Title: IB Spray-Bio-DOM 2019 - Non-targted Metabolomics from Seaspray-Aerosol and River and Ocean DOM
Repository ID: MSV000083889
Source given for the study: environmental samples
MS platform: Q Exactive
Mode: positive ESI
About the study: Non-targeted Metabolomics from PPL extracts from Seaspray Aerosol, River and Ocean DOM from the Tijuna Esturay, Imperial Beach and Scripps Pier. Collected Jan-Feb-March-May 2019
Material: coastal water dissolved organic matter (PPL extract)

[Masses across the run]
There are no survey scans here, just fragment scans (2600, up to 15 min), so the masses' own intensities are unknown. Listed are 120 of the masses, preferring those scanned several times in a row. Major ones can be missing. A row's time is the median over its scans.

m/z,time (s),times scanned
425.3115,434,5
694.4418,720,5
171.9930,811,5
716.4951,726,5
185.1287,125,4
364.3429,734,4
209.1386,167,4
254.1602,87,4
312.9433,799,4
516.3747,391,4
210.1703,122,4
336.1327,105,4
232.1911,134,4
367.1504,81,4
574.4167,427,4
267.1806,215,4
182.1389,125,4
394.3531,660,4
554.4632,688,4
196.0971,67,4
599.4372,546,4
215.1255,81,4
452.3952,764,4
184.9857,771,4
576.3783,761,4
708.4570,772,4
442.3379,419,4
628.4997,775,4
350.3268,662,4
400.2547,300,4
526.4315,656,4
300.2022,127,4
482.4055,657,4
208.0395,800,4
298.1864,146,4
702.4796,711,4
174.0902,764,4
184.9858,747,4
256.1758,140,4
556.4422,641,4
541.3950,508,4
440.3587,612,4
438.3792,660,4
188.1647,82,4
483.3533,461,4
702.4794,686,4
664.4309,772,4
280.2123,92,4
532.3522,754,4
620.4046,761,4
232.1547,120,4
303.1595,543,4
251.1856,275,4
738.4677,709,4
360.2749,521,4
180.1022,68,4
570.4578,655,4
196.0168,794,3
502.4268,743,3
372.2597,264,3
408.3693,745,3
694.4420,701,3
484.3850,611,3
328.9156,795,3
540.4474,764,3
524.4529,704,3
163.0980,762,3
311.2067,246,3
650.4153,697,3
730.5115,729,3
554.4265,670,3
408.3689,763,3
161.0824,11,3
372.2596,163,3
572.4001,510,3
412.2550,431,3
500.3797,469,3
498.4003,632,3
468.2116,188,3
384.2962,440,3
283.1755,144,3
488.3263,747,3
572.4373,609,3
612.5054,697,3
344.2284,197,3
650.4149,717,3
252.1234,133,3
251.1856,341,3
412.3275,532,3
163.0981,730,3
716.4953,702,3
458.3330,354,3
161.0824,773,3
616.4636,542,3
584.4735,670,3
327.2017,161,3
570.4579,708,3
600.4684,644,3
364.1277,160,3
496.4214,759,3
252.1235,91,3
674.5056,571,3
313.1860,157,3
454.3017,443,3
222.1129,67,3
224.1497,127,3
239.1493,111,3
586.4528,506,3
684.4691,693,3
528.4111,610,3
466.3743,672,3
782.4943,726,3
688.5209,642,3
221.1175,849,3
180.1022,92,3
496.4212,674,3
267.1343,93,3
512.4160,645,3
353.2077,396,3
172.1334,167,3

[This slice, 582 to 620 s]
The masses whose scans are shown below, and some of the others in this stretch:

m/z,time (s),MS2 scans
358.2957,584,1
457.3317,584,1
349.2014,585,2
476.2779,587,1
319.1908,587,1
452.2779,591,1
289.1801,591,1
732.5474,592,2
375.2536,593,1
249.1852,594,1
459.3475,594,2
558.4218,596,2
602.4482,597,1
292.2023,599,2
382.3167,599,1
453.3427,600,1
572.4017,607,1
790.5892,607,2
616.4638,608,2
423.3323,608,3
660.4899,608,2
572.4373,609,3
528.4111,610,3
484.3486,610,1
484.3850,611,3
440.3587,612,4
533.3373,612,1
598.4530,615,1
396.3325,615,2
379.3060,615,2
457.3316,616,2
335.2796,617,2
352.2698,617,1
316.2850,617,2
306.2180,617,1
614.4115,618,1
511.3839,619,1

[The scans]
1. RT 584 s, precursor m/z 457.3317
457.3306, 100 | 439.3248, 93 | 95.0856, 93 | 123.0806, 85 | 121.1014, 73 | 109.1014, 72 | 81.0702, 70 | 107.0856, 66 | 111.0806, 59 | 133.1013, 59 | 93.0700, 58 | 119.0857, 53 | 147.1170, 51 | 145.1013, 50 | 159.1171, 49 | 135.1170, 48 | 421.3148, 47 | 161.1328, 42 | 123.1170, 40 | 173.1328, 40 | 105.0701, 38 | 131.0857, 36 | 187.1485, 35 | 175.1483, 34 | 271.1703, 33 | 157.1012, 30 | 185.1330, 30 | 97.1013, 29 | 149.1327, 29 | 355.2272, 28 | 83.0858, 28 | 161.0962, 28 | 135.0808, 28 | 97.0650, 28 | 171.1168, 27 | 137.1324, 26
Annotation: The ion is C29H45O4+. Estimated probability 1.00.
Fragment ions:
  457.3306 C29H45O4+ precursor
  355.2272 C23H31O3+
  271.1703 C18H23O2+
  187.1485 C14H19+
  185.1330 C14H17+
  175.1483 C13H19+
  173.1328 C13H17+
  171.1168 C13H15+
  161.1328 C12H17+
  161.0962 C11H13O+
  159.1171 C12H15+
  157.1012 C12H13+
  149.1327 C11H17+
  147.1170 C11H15+
  145.1013 C11H13+
  137.1324 C10H17+
  135.1170 C10H15+
  135.0808 C9H11O+
  131.0857 C10H11+
  123.1170 C9H15+
  123.0806 C8H11O+
  121.1014 C9H13+
  119.0857 C9H11+
  111.0806 C7H11O+
  109.1014 C8H13+
  107.0856 C8H11+
  105.0701 C8H9+
  97.1013 C7H13+
  97.0650 C6H9O+
  95.0856 C7H11+
  93.0700 C7H9+
  83.0858 C6H11+
  81.0702 C6H9+

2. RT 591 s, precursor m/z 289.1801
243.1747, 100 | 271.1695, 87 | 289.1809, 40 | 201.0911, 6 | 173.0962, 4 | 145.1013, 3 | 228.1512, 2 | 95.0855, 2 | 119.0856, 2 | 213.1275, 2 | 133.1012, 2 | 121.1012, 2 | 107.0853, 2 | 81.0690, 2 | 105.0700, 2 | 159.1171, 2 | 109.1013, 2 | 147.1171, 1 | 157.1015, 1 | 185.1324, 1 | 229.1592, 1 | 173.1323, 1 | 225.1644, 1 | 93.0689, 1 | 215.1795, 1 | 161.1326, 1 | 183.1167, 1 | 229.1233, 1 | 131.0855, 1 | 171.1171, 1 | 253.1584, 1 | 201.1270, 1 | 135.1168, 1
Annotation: The ion is C18H25O3+. Estimated probability 1.00.
Fragment ions:
  289.1809 C18H25O3+ precursor
  271.1695 C18H23O2+ loss of H2O
  243.1747 C17H23O+ loss of CH2O2
  201.0911 C13H13O2+ loss of C5H12O

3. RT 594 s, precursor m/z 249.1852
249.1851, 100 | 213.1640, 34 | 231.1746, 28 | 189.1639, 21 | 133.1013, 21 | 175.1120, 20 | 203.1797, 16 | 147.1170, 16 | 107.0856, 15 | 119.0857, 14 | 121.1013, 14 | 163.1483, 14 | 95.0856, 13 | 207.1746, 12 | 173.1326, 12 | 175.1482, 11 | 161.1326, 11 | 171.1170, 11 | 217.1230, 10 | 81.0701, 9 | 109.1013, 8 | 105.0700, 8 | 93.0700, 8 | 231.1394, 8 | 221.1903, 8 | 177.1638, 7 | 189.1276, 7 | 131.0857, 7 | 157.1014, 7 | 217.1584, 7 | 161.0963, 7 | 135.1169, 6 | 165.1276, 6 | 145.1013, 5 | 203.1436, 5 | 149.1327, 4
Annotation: The ion is C16H25O2+. Estimated probability 1.00.
Fragment ions:
  249.1851 C16H25O2+ precursor
  231.1746 C16H23O+ loss of H2O
  221.1903 C15H25O+ loss of CO
  217.1584 C15H21O+ loss of CH4O
  213.1640 C16H21+ loss of 2 H2O
  207.1746 C14H23O+ loss of C2H2O
  203.1797 C15H23+ loss of CH2O2
  203.1436 C14H19O+ loss of C2H6O
  189.1639 C14H21+ loss of C2H4O2
  189.1276 C13H17O+ loss of C3H8O
  177.1638 C13H21+ loss of C3H4O2
  175.1482 C13H19+ loss of C3H6O2
  175.1120 C12H15O+ loss of C4H10O
  173.1326 C13H17+ loss of C3H8O2
  171.1170 C13H15+
  165.1276 C11H17O+ loss of C5H8O
  163.1483 C12H19+ loss of C4H6O2
  161.1326 C12H17+ loss of C4H8O2
  161.0963 C11H13O+ loss of C5H12O
  149.1327 C11H17+
  147.1170 C11H15+
  145.1013 C11H13+
  135.1169 C10H15+
  131.0857 C10H11+
  121.1013 C9H13+
  119.0857 C9H11+
  109.1013 C8H13+
  107.0856 C8H11+
  105.0700 C8H9+
  95.0856 C7H11+
  93.0700 C7H9+
  81.0701 C6H9+

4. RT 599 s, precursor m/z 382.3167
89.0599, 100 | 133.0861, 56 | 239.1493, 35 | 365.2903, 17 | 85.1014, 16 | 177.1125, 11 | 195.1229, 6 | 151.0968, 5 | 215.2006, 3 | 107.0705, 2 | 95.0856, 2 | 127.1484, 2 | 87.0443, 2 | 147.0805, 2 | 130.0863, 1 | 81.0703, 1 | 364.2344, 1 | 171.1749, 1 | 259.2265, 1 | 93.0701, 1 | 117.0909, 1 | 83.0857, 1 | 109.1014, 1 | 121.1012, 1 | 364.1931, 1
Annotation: Ion C19H44NO6+, likely [M+NH4]+ of C19H40O6; structure open. Estimated probability 1.00.
Fragment ions:
  365.2903 C19H41O6+ loss of NH3
  239.1493 C10H23O6+
  195.1229 C8H19O5+
  177.1125 C8H17O4+
  151.0968 C6H15O4+
  89.0599 C4H9O2+
  85.1014 C6H13+

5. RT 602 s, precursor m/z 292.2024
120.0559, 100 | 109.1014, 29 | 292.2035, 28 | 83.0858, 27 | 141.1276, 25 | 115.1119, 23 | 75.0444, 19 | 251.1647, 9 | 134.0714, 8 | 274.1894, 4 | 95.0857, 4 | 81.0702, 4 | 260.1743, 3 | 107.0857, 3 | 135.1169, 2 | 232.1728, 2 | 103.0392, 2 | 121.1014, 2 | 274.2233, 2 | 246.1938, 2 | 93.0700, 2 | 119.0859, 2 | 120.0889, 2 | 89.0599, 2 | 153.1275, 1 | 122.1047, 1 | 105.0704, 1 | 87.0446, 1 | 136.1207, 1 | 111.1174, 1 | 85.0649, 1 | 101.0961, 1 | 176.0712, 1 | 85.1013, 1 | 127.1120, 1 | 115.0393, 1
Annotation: Ion C16H26N3O2+, likely [M+H]+ of C16H25N3O2; structure open. Estimated probability 0.76.
Fragment ions:
  292.2035 C16H26N3O2+ precursor
  141.1276 C9H17O+
  134.0714 C7H8N3+
  120.0559 C6H6N3+
  115.1119 C7H15O+
  109.1014 C8H13+
  95.0857 C7H11+
  83.0858 C6H11+
  75.0444 C3H7O2+

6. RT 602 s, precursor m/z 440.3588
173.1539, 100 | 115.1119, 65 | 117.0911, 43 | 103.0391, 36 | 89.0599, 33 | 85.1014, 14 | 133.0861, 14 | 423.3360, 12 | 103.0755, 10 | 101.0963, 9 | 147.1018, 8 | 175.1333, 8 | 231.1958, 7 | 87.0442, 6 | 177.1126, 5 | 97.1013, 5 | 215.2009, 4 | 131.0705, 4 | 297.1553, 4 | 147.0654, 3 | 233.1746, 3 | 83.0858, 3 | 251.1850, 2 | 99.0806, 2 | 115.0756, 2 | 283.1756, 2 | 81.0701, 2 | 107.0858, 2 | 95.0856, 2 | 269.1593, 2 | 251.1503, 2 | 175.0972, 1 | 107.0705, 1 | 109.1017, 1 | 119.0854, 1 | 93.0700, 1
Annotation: Ion C22H50NO7+, likely [M+NH4]+ of C22H46O7; structure open. Estimated probability 0.96. Likely class: Organooxygen compounds.
Chance of each structure for C22H46O7 [M+NH4]+:
  CCCCOCC(C)OCC(C)OCC(C)OCC(C)OCC(C)OCC(C)O: 24%
  CCCCOC(C)COC(C)COC(C)COC(C)COC(C)COC(C)CO: 7%
  none of these: 69%
Fragment ions:
  231.1958 C13H27O3+
  215.2009 C13H27O2+
  177.1126 C8H17O4+
  175.1333 C9H19O3+
  173.1539 C10H21O2+
  147.1018 C7H15O3+
  117.0911 C6H13O2+
  115.1119 C7H15O+
  103.0755 C5H11O2+
  103.0391 C4H7O3+
  101.0963 C6H13O+
  97.1013 C7H13+
  89.0599 C4H9O2+
  87.0442 C4H7O2+
  85.1014 C6H13+

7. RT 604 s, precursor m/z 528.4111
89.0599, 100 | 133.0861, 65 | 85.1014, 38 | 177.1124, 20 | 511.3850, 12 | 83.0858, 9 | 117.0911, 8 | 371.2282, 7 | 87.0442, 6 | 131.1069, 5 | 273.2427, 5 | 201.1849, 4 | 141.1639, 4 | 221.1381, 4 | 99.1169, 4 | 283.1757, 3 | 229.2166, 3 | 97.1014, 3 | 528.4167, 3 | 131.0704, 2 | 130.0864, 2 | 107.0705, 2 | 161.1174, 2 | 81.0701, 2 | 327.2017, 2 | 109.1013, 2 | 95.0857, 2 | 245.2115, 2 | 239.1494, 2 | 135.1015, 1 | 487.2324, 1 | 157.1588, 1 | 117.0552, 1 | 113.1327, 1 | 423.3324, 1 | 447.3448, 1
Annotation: Ion C26H58NO9+, likely [M+NH4]+ of C26H54O9; structure open. Estimated probability 0.99.
Chance of each structure for C26H54O9 [M+NH4]+:
  CCCCCCCCCCOCCOCCOCCOCCOCCOCCOCCOCCO: 46%
  CC(C)CCCCCCCOCCOCCOCCOCCOCCOCCOCCOCCO: 5%
  none of these: 49%
Fragment ions:
  528.4167 C26H58NO9+ precursor
  511.3850 C26H55O9+ loss of NH3
  371.2282 C16H35O9+
  273.2427 C16H33O3+
  201.1849 C12H25O2+
  177.1124 C8H17O4+
  131.1069 C7H15O2+
  117.0911 C6H13O2+
  89.0599 C4H9O2+
  87.0442 C4H7O2+
  85.1014 C6H13+
  83.0858 C6H11+

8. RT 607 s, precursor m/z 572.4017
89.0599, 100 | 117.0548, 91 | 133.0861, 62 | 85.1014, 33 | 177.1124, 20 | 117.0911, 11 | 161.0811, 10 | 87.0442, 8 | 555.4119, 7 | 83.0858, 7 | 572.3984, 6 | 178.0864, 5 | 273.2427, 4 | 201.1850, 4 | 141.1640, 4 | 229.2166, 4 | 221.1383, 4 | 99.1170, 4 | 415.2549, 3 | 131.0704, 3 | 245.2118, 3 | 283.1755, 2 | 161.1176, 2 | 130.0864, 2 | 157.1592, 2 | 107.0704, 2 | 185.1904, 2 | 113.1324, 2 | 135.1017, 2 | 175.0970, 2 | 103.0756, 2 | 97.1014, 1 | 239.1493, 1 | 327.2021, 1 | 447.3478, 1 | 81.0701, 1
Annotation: Ion C27H58NO11+, likely [M+NH4]+ of C27H54O11; structure open. Estimated probability 0.94.
Chance of each structure for C27H54O11 [M+NH4]+:
  CCCCCCCCOCCOCCOCCOCCOCCOCCOCCOCCOCC(=O)OC: 7%
  CCCCCCCCOCCOCCOCCOCCOCCOCCOCCOCCOCCC(=O)O: 4%
  none of these: 89%
Fragment ions:
  572.3984 C27H58NO11+ precursor
  273.2427 C16H33O3+
  229.2166 C14H29O2+
  201.1850 C12H25O2+
  178.0864 C10H12NO2+
  177.1124 C8H17O4+
  161.0811 C7H13O4+
  141.1640 C10H21+
  117.0911 C6H13O2+
  117.0548 C5H9O3+
  89.0599 C4H9O2+
  87.0442 C4H7O2+
  85.1014 C6H13+
  83.0858 C6H11+

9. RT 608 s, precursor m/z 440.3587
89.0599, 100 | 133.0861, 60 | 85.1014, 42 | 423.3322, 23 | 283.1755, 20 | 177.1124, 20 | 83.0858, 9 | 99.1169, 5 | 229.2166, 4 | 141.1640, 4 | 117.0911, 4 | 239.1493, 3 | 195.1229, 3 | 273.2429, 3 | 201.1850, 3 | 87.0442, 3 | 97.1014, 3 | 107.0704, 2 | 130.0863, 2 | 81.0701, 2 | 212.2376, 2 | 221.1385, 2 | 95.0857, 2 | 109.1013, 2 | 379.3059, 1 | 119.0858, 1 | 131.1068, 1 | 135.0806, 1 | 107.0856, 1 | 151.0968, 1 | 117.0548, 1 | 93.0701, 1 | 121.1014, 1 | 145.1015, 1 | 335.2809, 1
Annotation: Ion C22H50NO7+, likely [M+NH4]+ of C22H46O7; structure open. Estimated probability 0.99. Likely class: Organooxygen compounds.
Chance of each structure for C22H46O7 [M+NH4]+:
  CCCCCCCCCCOCCOCCOCCOCCOCCOCCO: 45%
  CC(C)CCCCCCCOCCOCCOCCOCCOCCOCCO: 6%
  none of these: 49%
Fragment ions:
  423.3322 C22H47O7+ loss of NH3
  283.1755 C12H27O7+
  229.2166 C14H29O2+
  177.1124 C8H17O4+
  141.1640 C10H21+
  99.1169 C7H15+
  89.0599 C4H9O2+
  85.1014 C6H13+
  83.0858 C6H11+

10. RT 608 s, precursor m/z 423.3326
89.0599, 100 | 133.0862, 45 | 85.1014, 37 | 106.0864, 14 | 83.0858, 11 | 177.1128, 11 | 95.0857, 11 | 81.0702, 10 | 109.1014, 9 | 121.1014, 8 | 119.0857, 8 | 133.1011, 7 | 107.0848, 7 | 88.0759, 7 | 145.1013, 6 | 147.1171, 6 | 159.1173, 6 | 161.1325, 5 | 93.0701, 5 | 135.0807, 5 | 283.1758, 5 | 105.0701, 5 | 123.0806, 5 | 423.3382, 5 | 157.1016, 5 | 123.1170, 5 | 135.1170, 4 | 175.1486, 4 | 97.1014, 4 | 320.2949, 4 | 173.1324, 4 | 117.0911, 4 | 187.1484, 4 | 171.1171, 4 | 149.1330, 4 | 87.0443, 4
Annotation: Appears at about the same time as scan 6, and together they fit one molecule, C22H46O7, as [M+NH4]+ there and [M+H]+ here. The ion is then C22H47O7+.
Fragment ions:
  283.1758 C12H27O7+
  177.1128 C8H17O4+
  175.1486 C13H19+
  173.1324 C13H17+
  161.1325 C12H17+
  159.1173 C12H15+
  157.1016 C12H13+
  147.1171 C11H15+
  145.1013 C11H13+
  135.1170 C10H15+
  135.0807 C9H11O+
  123.1170 C9H15+
  123.0806 C8H11O+
  121.1014 C9H13+
  119.0857 C9H11+
  117.0911 C6H13O2+
  109.1014 C8H13+
  107.0848 C8H11+
  105.0701 C8H9+
  97.1014 C7H13+
  95.0857 C7H11+
  93.0701 C7H9+
  89.0599 C4H9O2+
  85.1014 C6H13+
  83.0858 C6H11+
  81.0702 C6H9+

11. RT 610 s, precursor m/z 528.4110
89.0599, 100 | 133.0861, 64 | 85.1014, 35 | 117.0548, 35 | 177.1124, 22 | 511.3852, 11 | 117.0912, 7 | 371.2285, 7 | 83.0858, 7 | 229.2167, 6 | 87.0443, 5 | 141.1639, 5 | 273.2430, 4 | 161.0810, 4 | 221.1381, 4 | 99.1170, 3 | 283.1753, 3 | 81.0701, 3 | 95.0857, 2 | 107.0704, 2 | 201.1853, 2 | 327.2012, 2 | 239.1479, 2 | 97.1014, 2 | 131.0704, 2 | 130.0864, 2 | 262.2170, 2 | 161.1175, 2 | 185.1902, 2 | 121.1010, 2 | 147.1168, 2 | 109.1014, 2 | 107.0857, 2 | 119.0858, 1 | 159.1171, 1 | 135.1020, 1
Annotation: Ion C26H58NO9+, likely [M+NH4]+ of C26H54O9; structure open. Estimated probability 0.98.
Chance of each structure for C26H54O9 [M+NH4]+:
  CCCCCCCCCCOCCOCCOCCOCCOCCOCCOCCOCCO: 46%
  CC(C)CCCCCCCOCCOCCOCCOCCOCCOCCOCCOCCO: 5%
  none of these: 49%
Fragment ions:
  511.3852 C26H55O9+ loss of NH3
  371.2285 C16H35O9+
  273.2430 C16H33O3+
  229.2167 C14H29O2+
  177.1124 C8H17O4+
  141.1639 C10H21+
  117.0912 C6H13O2+
  117.0548 C5H9O3+
  89.0599 C4H9O2+
  87.0443 C4H7O2+
  85.1014 C6H13+
  83.0858 C6H11+

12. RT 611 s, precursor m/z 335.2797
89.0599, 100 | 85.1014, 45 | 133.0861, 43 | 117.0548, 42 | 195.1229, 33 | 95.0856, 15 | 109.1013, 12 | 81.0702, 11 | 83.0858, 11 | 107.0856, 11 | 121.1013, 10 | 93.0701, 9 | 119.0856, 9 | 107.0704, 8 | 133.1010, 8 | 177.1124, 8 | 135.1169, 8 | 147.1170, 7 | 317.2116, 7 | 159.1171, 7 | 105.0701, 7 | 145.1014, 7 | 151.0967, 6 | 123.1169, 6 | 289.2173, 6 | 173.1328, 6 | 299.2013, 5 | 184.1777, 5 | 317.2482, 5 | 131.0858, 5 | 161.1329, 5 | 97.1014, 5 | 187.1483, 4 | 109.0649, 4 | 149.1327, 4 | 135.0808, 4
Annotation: Ion C18H39O5+, likely [M+H]+ of C18H38O5; structure open. Estimated probability 0.93. Likely class: Organooxygen compounds.
Fragment ions:
  195.1229 C8H19O5+
  173.1328 C13H17+
  161.1329 C12H17+
  159.1171 C12H15+
  151.0967 C6H15O4+
  149.1327 C11H17+
  147.1170 C11H15+
  145.1014 C11H13+
  135.1169 C10H15+
  135.0808 C9H11O+
  131.0858 C10H11+
  123.1169 C9H15+
  121.1013 C9H13+
  119.0856 C9H11+
  117.0548 C5H9O3+
  109.1013 C8H13+
  109.0649 C7H9O+
  107.0856 C8H11+
  107.0704 C4H11O3+
  105.0701 C8H9+
  97.1014 C7H13+
  95.0856 C7H11+
  93.0701 C7H9+
  85.1014 C6H13+
  83.0858 C6H11+
  81.0702 C6H9+

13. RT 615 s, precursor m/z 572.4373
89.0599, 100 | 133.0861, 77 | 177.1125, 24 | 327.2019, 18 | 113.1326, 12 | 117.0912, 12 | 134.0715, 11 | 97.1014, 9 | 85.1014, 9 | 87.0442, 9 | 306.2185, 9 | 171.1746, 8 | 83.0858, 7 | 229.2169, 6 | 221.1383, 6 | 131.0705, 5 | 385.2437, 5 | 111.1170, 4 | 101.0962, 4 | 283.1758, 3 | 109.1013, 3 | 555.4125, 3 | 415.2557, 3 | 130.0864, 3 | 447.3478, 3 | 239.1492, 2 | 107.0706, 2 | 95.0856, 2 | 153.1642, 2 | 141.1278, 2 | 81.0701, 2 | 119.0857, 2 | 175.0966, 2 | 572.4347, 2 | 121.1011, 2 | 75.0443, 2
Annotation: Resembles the [M+NH4]+ spectrum of Polidocanol (CCCCCCCCCCCCOCCOCCOCCOCCOCCOCCOCCOCCOCCO, m/z 600.4681); the precursor differs by -C2H4. Likely C28H58O10, observed as [M+NH4]+. The scaffold is a hypothesis.
Fragment ions:
  572.4347 C28H62NO10+ precursor
  555.4125 C28H59O10+ loss of NH3
  327.2019 C14H31O8+
  283.1758 C12H27O7+
  239.1492 C10H23O6+
  229.2169 C14H29O2+
  221.1383 C10H21O5+
  177.1125 C8H17O4+
  175.0966 C8H15O4+
  131.0705 C6H11O3+
  117.0912 C6H13O2+
  113.1326 C8H17+
  111.1170 C8H15+
  107.0706 C4H11O3+
  97.1014 C7H13+
  89.0599 C4H9O2+
  87.0442 C4H7O2+
  85.1014 C6H13+
  83.0858 C6H11+

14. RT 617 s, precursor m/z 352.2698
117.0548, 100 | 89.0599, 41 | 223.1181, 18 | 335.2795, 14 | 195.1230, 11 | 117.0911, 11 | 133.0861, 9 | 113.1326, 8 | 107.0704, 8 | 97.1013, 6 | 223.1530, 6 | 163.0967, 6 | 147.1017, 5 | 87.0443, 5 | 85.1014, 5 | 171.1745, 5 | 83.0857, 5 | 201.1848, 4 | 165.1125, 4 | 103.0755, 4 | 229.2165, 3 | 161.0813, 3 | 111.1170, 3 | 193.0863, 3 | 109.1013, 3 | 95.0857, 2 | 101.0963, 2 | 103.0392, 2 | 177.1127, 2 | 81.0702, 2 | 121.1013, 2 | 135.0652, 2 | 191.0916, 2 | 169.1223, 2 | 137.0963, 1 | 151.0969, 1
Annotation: Ion C17H38NO6+, likely [M+NH4]+ of C17H34O6; structure open. Estimated probability 1.00.
Fragment ions:
  223.1181 C9H19O6+
  201.1848 C12H25O2+
  195.1230 C8H19O5+
  171.1745 C11H23O+
  165.1125 C7H17O4+
  163.0967 C7H15O4+
  147.1017 C7H15O3+
  117.0911 C6H13O2+
  117.0548 C5H9O3+
  113.1326 C8H17+
  107.0704 C4H11O3+
  97.1013 C7H13+
  89.0599 C4H9O2+
  87.0443 C4H7O2+
  85.1014 C6H13+
  83.0857 C6H11+

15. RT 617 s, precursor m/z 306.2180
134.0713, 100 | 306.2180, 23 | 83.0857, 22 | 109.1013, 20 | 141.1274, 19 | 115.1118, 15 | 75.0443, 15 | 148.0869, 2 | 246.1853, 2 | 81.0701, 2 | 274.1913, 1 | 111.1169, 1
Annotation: Ion C17H28N3O2+, likely [M+H]+ of C17H27N3O2; structure open. Estimated probability 0.87.
Fragment ions:
  306.2180 C17H28N3O2+ precursor
  141.1274 C9H17O+
  134.0713 C7H8N3+
  115.1118 C7H15O+
  109.1013 C8H13+
  83.0857 C6H11+
  75.0443 C3H7O2+

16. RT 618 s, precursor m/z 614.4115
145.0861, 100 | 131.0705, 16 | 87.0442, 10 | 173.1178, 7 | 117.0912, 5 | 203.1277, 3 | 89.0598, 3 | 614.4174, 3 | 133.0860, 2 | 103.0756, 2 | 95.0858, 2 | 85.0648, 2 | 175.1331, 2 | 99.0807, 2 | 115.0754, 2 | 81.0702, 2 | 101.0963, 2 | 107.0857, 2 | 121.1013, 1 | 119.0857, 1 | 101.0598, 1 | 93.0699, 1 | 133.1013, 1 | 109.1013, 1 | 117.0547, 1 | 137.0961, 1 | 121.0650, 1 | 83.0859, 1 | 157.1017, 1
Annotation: Fragments with one fitting formula: 173.1178 C9H17O3+, 145.0861 C7H13O3+, 131.0705 C6H11O3+, 87.0442 C4H7O2+. Ranked ion formulas (unconfirmed): C29H60NO12+ 0.43. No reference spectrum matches.

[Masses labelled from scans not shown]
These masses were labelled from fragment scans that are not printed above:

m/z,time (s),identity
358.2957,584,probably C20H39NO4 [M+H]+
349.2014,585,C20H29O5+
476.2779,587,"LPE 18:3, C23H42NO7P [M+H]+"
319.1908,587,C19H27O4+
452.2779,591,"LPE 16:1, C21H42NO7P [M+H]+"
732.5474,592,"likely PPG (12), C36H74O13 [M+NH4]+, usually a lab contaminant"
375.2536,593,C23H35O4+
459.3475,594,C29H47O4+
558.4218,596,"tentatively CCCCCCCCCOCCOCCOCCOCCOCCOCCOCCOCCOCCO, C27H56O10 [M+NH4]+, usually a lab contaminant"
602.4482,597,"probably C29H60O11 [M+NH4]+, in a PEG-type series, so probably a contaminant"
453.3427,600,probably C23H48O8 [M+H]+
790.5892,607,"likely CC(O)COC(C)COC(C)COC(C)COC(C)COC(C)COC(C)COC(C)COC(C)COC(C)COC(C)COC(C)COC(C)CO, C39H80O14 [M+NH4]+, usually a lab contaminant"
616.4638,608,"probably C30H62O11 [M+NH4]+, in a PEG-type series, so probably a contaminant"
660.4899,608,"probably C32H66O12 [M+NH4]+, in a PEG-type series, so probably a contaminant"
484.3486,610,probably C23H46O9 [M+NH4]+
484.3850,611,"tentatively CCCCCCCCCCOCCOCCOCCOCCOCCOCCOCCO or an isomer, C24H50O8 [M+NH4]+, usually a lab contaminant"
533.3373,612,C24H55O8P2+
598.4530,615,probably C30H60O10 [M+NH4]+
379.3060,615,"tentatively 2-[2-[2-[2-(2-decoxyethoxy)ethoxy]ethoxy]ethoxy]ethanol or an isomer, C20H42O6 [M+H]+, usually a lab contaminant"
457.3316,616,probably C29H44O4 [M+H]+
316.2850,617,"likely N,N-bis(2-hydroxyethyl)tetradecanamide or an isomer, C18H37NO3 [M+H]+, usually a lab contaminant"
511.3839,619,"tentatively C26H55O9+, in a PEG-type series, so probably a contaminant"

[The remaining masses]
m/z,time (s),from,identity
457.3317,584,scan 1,C29H45O4+
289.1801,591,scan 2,C18H25O3+
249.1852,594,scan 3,C16H25O2+
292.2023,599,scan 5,probably C16H25N3O2 [M+H]+
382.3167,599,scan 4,"probably C19H40O6 [M+NH4]+, in a PEG-type series, so probably a contaminant"
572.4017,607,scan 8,probably C27H54O11 [M+NH4]+
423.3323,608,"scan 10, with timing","probably [M+H]+ of the molecule that gives 440.3587 (C22H46O7), in a PEG-type series, so probably a contaminant"
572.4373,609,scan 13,"probably C28H58O10 [M+NH4]+, in a PEG-type series, so probably a contaminant"
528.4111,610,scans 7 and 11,"probably C26H54O9 [M+NH4]+, in a PEG-type series, so probably a contaminant"
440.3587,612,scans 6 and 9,"probably C22H46O7 [M+NH4]+, in a PEG-type series, so probably a contaminant"
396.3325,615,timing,"probably [M+NH4]+ of the molecule that gives 379.3060 (C20H42O6), usually a lab contaminant"
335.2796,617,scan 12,"probably C18H38O5 [M+H]+, in a PEG-type series, so probably a contaminant"
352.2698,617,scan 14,probably C17H34O6 [M+NH4]+
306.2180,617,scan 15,probably C17H27N3O2 [M+H]+
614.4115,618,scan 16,unknown

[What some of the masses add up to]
- At 612 s, 2 masses probably come from one molecule, C22H46O7, in a PEG-type series, so probably a contaminant: 440.3587 [M+NH4]+ and 423.3323 [M+H]+.
- At 615 s, 2 masses probably come from one molecule, tentatively 2-[2-[2-[2-(2-decoxyethoxy)ethoxy]ethoxy]ethoxy]ethanol or an isomer (C20H42O6), usually a lab contaminant: 379.3060 [M+H]+ and 396.3325 [M+NH4]+.